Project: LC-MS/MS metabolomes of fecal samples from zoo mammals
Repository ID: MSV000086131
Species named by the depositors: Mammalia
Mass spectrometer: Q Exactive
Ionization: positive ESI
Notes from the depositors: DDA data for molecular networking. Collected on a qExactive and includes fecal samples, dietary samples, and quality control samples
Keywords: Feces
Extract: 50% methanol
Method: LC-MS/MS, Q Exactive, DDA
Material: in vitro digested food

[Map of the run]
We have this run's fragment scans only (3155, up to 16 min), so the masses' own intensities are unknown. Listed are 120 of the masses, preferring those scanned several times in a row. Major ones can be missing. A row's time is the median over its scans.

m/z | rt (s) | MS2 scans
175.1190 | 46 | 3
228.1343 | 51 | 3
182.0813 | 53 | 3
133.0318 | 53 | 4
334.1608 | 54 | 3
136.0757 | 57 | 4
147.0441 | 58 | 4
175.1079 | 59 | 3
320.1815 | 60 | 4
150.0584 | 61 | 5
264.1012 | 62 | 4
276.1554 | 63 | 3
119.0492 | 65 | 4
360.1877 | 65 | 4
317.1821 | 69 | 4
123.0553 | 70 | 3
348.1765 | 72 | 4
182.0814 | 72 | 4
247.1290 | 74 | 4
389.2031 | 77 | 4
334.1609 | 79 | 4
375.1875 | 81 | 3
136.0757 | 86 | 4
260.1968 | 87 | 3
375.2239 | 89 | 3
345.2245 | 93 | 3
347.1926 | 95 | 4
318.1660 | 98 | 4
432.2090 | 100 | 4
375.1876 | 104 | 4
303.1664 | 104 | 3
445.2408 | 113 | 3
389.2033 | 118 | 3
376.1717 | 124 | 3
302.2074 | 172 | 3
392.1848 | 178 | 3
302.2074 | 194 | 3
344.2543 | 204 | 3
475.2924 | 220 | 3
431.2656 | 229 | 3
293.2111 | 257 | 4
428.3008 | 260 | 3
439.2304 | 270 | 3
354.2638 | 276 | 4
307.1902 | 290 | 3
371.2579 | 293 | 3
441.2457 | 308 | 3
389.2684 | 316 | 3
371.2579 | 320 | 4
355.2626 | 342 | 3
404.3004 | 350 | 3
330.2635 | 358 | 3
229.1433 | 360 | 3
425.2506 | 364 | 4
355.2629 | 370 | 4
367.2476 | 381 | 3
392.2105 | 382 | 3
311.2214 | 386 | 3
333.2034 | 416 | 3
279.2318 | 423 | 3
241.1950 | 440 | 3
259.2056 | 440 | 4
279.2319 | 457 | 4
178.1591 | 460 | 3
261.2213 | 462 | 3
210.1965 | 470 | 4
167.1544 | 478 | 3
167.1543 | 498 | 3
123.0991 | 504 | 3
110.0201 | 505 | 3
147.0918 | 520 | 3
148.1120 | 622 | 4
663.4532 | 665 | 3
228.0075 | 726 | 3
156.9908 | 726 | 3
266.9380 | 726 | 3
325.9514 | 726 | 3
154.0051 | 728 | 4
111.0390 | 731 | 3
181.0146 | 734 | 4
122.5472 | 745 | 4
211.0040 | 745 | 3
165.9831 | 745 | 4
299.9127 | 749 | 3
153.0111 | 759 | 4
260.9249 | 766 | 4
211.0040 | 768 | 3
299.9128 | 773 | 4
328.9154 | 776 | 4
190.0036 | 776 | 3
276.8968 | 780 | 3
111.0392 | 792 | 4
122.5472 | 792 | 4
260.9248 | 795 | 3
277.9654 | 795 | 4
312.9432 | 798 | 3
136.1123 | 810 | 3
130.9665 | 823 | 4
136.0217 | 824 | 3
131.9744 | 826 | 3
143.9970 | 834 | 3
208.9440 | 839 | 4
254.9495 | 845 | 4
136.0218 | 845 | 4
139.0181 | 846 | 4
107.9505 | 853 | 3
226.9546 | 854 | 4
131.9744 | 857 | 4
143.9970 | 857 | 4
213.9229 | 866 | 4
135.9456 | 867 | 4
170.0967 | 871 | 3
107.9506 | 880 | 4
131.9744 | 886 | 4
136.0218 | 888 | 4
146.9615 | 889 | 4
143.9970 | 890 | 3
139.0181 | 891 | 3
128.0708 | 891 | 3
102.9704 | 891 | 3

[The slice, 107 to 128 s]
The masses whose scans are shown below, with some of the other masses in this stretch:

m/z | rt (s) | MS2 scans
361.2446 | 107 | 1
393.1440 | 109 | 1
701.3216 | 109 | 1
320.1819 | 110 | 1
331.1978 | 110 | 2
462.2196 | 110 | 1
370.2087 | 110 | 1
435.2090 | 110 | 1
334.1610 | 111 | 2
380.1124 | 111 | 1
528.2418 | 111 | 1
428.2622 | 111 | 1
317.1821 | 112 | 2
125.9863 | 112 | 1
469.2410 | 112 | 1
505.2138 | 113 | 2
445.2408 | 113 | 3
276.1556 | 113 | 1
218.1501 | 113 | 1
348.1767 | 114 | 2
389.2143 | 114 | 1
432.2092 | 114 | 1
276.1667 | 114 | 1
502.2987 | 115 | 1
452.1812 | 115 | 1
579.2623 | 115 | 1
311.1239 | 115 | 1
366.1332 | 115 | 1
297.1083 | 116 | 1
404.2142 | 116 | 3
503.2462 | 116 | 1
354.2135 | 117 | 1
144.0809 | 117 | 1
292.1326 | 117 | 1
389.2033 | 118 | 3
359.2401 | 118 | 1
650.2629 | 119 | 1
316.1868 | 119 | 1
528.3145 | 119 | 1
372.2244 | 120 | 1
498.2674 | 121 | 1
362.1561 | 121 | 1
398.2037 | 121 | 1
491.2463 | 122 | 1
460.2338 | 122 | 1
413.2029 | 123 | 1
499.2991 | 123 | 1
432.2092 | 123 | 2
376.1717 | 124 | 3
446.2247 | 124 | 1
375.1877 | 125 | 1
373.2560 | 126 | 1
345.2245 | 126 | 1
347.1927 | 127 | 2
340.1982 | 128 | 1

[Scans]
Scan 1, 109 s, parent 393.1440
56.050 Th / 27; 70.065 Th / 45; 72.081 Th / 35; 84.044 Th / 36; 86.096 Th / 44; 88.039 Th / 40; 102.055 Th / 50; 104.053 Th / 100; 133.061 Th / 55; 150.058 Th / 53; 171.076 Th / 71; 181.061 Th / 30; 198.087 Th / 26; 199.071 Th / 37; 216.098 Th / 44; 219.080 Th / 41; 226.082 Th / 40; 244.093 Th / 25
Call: Tentatively Asp-Gln-Met, CSCCC(NC(=O)C(CCC(N)=O)NC(=O)C(N)CC(=O)O)C(=O)O or a related isomer (C14H24N4O7S, [M+H]+).

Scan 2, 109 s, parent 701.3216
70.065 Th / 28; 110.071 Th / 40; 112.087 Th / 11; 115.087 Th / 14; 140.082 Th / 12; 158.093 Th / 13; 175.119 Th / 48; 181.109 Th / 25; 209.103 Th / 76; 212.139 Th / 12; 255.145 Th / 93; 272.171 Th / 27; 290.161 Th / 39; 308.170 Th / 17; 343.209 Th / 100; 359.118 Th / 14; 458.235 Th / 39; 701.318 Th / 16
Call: Small ions: 158.093 C6H12N3O2+, 140.082 C6H10N3O+, 115.087 C5H11N2O+, 110.071 C5H8N3+, 70.065 C4H8N+. Often a marker: 110.071 (histidine immonium), 70.065 (proline immonium); isomers are possible.

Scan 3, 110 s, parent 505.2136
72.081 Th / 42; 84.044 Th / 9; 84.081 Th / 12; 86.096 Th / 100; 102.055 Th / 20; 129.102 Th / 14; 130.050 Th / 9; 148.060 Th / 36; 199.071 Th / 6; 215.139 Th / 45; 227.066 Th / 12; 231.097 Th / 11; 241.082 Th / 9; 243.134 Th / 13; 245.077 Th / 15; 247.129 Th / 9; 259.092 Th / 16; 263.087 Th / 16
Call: Fragment formulas: 215.139 C10H19N2O3+, 86.096 C5H12N+. Ion C20H33N4O11+, likely [M+H]+ of C20H32N4O11; structure open. Class: Polypeptides.

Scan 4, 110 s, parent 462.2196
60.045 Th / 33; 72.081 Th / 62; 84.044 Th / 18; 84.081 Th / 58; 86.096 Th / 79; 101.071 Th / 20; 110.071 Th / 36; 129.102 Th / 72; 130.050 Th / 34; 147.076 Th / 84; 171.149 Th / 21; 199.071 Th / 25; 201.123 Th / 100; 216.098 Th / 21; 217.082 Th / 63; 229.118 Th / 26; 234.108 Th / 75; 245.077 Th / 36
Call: Best ion formula, uncertain: C18H32N5O9+.

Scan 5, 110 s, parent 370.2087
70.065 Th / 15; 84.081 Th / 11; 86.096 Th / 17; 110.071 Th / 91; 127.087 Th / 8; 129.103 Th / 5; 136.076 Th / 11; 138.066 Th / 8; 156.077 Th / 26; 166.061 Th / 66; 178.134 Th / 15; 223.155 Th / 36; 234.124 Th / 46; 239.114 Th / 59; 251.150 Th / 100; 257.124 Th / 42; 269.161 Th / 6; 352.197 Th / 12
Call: Peaks explained: 251.150 C12H19N4O2+, 166.061 C7H8N3O2+, 110.071 C5H8N3+. Tentatively CCC(C)C(NC(=O)C(N)Cc1cnc[nH]1)C(=O)NC(C(=O)O)C(C)O or a related isomer (C16H27N5O5, [M+H]+).

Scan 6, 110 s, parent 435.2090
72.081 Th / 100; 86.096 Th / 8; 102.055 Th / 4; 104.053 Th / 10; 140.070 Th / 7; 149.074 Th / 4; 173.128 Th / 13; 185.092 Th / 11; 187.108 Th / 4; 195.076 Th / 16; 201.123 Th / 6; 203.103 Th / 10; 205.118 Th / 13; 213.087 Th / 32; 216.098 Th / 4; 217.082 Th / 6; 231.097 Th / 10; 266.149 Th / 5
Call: Ranked ion formulas (unconfirmed): C17H31N4O9+ 0.26. Small ions: 173.128 C8H17N2O2+, 140.070 C7H10NO2+, 86.096 C5H12N+, 72.081 C4H10N+.

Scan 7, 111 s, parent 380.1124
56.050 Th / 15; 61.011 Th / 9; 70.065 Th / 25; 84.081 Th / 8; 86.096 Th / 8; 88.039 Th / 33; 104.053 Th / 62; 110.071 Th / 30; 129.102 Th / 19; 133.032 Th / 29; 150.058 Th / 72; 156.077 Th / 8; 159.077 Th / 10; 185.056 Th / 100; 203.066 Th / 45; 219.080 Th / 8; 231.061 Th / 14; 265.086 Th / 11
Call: Assigned product ions: 185.056 C7H9N2O4+, 150.058 C5H12NO2S+, 104.053 C4H10NS+. Tentatively Asp-Asp-Met, CSCCC(NC(=O)C(CC(=O)O)NC(=O)C(N)CC(=O)O)C(=O)O or a related isomer (C13H21N3O8S, [M+H]+).

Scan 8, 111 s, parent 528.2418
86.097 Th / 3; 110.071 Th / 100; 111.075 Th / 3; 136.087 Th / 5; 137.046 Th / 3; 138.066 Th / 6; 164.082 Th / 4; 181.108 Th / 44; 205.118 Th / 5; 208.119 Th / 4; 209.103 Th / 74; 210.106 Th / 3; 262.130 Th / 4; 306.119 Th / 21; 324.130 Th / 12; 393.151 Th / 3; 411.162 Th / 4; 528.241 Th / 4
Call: Small ions: 138.066 C6H8N3O+, 110.071 C5H8N3+. Often a marker: 110.071 (histidine immonium); isomers are possible.

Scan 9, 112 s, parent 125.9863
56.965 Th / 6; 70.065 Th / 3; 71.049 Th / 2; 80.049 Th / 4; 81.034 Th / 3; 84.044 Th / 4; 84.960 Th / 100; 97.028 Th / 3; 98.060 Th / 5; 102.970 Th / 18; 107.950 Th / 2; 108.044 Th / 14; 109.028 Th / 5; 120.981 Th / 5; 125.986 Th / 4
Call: Reads as calcium adduct ion (CaC3H4NO2+).

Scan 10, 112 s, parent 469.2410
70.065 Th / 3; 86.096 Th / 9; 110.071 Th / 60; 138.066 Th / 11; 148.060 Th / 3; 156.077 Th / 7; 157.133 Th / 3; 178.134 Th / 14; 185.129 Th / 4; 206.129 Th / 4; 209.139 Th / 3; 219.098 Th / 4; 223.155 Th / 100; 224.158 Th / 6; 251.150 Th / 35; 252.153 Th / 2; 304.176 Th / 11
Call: Ion C20H33N6O7+, likely [M+H]+ of C20H32N6O7; structure open. Class: Polypeptides.
Ranked candidates for C20H32N6O7 [M+H]+:
CC(C)CC(N)C(=O)NC(Cc1cnc[nH]1)C(=O)NC(C)C(=O)NC(CCC(=O)O)C(=O)O (in silico) 0.08
CCC(C)C(N)C(=O)NC(Cc1cnc[nH]1)C(=O)NC(C)C(=O)NC(CCC(=O)O)C(=O)O (in silico) 0.04
CCC(C)C(NC(=O)C(N)Cc1cnc[nH]1)C(=O)NC(C)C(=O)NC(CCC(=O)O)C(=O)O (in silico) 0.03
not listed 0.85

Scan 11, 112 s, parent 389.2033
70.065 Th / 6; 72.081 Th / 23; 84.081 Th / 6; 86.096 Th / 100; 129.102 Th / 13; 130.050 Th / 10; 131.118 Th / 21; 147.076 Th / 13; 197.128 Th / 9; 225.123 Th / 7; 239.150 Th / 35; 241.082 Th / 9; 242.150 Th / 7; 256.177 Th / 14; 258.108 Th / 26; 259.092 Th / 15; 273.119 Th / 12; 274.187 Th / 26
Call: Ion C16H29N4O7+, likely [M+H]+ of C16H28N4O7; structure open.
Ranked candidates for C16H28N4O7 [M+H]+:
Ile-Gln-Glu, CCC(C)C(N)C(=O)NC(CCC(N)=O)C(=O)NC(CCC(=O)O)C(=O)O 0.17
Leu-Gln-Glu, CC(C)CC(N)C(=O)NC(CCC(N)=O)C(=O)NC(CCC(=O)O)C(=O)O 0.11
not listed 0.72

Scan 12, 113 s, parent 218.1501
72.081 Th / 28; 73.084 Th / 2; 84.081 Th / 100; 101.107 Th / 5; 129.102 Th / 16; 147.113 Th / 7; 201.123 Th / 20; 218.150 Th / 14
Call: The ion is C9H20N3O3+.

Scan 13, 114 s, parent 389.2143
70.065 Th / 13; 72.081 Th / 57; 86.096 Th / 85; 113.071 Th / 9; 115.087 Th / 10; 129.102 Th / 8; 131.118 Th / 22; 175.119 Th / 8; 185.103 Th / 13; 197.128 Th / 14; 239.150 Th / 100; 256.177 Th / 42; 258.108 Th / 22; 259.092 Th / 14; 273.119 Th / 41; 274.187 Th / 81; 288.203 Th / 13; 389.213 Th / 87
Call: Assigned ions: 274.187 C11H24N5O3+, 273.119 C10H17N4O5+, 256.177 C11H22N5O2+, 239.150 C11H19N4O2+, 86.096 C5H12N+, 72.081 C4H10N+. Ion C15H29N6O6+, likely [M+H]+ of C15H28N6O6; structure open.
Ranked candidates for C15H28N6O6 [M+H]+:
Val-Arg-Asp, CC(C)C(N)C(=O)NC(CCCN=C(N)N)C(=O)NC(CC(=O)O)C(=O)O 0.48
not listed 0.52

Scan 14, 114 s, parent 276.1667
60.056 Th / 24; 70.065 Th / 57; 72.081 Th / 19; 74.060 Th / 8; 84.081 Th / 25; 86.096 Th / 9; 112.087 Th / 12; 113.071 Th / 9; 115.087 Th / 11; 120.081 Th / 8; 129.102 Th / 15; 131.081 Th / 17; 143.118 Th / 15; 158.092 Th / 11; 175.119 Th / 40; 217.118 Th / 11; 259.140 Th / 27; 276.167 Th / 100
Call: Ion C10H22N5O4+, likely [M+H]+ of C10H21N5O4; structure open.
Ranked candidates for C10H21N5O4 [M+H]+:
Arginylthreonine, CC(O)C(NC(=O)C(N)CCCNC(=N)N)C(=O)O 0.48
CC(O)C(N)C(=O)NC(CCCN=C(N)N)C(=O)O 0.07
not listed 0.45

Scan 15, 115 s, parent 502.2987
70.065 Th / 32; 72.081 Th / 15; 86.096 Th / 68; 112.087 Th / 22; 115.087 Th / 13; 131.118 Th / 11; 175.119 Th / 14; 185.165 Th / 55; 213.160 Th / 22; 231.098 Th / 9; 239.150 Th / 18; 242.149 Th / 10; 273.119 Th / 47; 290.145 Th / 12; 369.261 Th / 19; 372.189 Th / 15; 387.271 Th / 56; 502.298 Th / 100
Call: Ion C21H40N7O7+, likely [M+H]+ of C21H39N7O7; structure open.
Ranked candidates for C21H39N7O7 [M+H]+:
CCC(C)C(N)C(=O)NC(C(=O)NC(CCCNC(=N)N)C(=O)NC(CC(=O)O)C(=O)O)C(C)C (in silico) 0.15
not listed 0.85

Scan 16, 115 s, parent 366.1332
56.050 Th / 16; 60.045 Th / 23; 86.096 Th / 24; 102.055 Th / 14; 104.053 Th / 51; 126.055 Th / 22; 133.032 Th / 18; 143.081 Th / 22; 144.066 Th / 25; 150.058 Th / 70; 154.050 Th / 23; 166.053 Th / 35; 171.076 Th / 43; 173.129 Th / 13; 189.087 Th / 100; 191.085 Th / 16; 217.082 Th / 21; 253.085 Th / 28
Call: Ion C13H24N3O7S+, likely [M+H]+ of C13H23N3O7S; structure open.
Ranked candidates for C13H23N3O7S [M+H]+:
Thr-Asp-Met, CSCCC(NC(=O)C(CC(=O)O)NC(=O)C(N)C(C)O)C(=O)O 0.14
Ser-Glu-Met, CSCCC(NC(=O)C(CCC(=O)O)NC(=O)C(N)CO)C(=O)O 0.09
Asp-Thr-Met, CSCCC(NC(=O)C(NC(=O)C(N)CC(=O)O)C(C)O)C(=O)O 0.08
Met-Ser-Glu, CSCCC(N)C(=O)NC(CO)C(=O)NC(CCC(=O)O)C(=O)O 0.06
not listed 0.63

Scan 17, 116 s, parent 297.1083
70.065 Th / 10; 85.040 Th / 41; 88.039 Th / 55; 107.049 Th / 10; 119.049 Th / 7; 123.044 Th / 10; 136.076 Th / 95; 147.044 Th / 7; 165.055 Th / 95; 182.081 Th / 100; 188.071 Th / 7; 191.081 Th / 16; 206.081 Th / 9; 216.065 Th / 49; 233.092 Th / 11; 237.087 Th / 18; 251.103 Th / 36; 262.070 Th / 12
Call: Fragments: 182.081 C9H12NO3+, 165.055 C9H9O3+, 136.076 C8H10NO+. Likely Aspartyltyrosine, NC(CC(=O)O)C(=O)NC(Cc1ccc(O)cc1)C(=O)O or a close isomer (C13H16N2O6, [M+H]+).

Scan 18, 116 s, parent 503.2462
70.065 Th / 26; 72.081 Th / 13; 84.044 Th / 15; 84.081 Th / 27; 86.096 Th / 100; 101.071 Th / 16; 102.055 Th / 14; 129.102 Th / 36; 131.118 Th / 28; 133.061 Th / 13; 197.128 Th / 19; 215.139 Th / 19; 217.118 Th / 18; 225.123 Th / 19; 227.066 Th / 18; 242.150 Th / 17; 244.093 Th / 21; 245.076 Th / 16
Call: Best ion formula, uncertain: C20H35N6O9+.

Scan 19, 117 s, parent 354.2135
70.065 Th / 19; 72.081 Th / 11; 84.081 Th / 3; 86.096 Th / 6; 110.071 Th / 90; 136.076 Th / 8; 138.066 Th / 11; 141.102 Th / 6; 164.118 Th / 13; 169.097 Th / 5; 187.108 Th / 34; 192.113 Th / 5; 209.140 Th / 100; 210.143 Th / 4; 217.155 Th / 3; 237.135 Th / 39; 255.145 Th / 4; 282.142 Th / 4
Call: Peaks explained: 237.135 C11H17N4O2+, 209.140 C10H17N4O+, 110.071 C5H8N3+. Ion C16H28N5O4+, likely [M+H]+ of C16H27N5O4; structure open.

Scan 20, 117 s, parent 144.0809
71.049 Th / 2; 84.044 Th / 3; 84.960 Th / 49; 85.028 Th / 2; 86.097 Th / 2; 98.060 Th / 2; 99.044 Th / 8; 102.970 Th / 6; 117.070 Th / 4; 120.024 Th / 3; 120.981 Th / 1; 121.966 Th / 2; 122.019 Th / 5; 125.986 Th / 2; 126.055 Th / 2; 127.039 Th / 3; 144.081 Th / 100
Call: Best ion formula, uncertain: C10H10N+. This spectrum alone may not be enough to confirm it.

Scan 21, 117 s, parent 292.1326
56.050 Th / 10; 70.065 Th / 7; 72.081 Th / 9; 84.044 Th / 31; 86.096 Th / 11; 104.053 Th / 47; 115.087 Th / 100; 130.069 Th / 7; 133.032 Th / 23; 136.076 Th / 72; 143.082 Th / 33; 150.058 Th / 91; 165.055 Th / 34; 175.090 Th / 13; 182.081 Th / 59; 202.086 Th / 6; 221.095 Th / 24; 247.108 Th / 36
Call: Ion C11H22N3O4S+, likely [M+H]+ of C11H21N3O4S; structure open.
Ranked candidates for C11H21N3O4S [M+H]+:
Ala-Ala-Met, CSCCC(NC(=O)C(C)NC(=O)C(C)N)C(=O)O 0.40
not listed 0.60

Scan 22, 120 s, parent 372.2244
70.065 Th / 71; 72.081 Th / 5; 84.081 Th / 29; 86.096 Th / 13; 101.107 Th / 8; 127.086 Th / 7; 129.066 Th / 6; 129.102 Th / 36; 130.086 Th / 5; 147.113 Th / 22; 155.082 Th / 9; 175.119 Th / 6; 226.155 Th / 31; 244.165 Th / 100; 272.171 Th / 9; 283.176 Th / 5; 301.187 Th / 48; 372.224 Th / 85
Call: Fragments: 301.187 C13H25N4O4+, 244.165 C11H22N3O3+, 129.102 C6H13N2O+, 70.065 C4H8N+. The ion is C16H30N5O5+. Class: Polypeptides.

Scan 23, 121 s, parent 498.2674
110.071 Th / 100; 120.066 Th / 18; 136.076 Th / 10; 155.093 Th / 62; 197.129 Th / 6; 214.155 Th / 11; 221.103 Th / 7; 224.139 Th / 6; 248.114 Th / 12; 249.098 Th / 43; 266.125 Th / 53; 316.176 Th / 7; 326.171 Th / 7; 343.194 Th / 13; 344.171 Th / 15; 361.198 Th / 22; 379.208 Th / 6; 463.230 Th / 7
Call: Peaks explained: 344.171 C16H26NO7+, 266.125 C11H16N5O3+, 249.098 C11H13N4O3+, 155.093 C6H11N4O+, 120.066 C4H10NO3+, 110.071 C5H8N3+. Best ion formula, uncertain: C21H36N7O7+.

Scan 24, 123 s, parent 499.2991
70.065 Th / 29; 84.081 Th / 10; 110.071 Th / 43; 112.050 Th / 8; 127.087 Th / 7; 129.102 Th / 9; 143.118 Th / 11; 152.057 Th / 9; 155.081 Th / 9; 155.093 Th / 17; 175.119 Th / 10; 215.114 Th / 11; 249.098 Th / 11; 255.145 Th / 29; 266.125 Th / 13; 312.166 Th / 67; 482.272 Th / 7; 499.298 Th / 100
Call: Best ion formula, uncertain: C21H39N8O6+.

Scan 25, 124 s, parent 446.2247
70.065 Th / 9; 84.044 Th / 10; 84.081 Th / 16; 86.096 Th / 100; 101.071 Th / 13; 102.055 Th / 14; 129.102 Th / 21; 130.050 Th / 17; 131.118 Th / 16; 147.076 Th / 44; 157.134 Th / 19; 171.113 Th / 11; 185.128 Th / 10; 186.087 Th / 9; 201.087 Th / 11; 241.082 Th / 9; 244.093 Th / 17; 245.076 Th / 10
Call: Peaks explained: 157.134 C8H17N2O+, 147.076 C5H11N2O3+, 129.102 C6H13N2O+, 86.096 C5H12N+. Ion C18H32N5O8+, likely [M+H]+ of C18H31N5O8; structure open.

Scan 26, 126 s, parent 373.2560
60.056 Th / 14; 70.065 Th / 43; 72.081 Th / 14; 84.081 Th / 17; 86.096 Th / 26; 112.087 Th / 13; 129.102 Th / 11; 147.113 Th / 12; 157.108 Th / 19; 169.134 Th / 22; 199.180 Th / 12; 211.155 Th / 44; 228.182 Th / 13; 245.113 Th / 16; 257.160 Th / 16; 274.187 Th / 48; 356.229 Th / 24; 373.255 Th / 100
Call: Ion C16H33N6O4+, likely [M+H]+ of C16H32N6O4; structure open.
Ranked candidates for C16H32N6O4 [M+H]+:
Arg-Val-Val, CC(C)C(NC(=O)C(NC(=O)C(N)CCCN=C(N)N)C(C)C)C(=O)O 0.41
not listed 0.59

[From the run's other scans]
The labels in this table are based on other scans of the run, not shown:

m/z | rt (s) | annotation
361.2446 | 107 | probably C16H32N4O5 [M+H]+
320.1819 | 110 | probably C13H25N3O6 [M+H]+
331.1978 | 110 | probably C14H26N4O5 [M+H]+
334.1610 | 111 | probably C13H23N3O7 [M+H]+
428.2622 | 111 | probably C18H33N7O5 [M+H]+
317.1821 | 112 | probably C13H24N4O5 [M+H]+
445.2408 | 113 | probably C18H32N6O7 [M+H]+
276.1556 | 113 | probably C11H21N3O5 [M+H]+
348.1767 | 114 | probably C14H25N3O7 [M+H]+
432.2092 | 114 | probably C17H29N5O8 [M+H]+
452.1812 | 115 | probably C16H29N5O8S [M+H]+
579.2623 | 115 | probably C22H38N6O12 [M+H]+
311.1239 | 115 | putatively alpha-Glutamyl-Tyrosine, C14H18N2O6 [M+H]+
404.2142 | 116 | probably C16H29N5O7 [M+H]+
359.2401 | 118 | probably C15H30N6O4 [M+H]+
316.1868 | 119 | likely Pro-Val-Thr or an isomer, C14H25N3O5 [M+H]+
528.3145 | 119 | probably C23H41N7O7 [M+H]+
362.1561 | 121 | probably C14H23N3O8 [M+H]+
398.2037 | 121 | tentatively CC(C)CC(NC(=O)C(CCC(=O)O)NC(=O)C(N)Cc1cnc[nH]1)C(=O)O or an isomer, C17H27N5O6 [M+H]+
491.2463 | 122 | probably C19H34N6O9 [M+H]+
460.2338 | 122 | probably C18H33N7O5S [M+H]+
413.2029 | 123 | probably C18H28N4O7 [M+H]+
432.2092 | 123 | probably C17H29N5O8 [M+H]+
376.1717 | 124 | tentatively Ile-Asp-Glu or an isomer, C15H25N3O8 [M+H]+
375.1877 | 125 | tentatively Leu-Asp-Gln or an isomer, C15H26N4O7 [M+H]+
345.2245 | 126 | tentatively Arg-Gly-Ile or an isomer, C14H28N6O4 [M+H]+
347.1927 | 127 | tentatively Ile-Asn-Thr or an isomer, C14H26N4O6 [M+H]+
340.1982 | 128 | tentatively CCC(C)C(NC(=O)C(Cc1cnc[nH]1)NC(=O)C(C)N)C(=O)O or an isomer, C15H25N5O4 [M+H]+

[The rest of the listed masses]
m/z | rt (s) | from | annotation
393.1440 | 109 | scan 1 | tentatively Asp-Gln-Met or an isomer, C14H24N4O7S [M+H]+
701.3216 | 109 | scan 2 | unassigned
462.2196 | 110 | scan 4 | tentatively C18H32N5O9+
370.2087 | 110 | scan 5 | tentatively CCC(C)C(NC(=O)C(N)Cc1cnc[nH]1)C(=O)NC(C(=O)O)C(C)O or an isomer, C16H27N5O5 [M+H]+
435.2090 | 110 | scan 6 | unassigned
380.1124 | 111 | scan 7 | tentatively Asp-Asp-Met or an isomer, C13H21N3O8S [M+H]+
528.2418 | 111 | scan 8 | unassigned
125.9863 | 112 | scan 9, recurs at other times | probably a calcium adduct ion (perhaps background, or a peak's tail)
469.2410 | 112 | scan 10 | probably C20H32N6O7 [M+H]+
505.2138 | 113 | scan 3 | probably C20H32N4O11 [M+H]+
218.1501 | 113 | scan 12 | C9H20N3O3+
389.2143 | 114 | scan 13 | probably C15H28N6O6 [M+H]+
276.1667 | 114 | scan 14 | probably C10H21N5O4 [M+H]+
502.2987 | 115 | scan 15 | probably C21H39N7O7 [M+H]+
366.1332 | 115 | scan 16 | probably C13H23N3O7S [M+H]+
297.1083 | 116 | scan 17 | likely Aspartyltyrosine or an isomer, C13H16N2O6 [M+H]+
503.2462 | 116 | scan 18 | tentatively C20H35N6O9+
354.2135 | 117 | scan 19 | probably C16H27N5O4 [M+H]+
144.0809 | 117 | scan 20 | tentatively C10H10N+
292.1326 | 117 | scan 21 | probably C11H21N3O4S [M+H]+
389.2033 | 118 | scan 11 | probably C16H28N4O7 [M+H]+
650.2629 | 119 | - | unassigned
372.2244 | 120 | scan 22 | C16H30N5O5+
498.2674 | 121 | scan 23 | tentatively C21H36N7O7+
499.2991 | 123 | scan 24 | tentatively C21H39N8O6+
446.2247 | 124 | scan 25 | probably C18H31N5O8 [M+H]+
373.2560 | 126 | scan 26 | probably C16H32N6O4 [M+H]+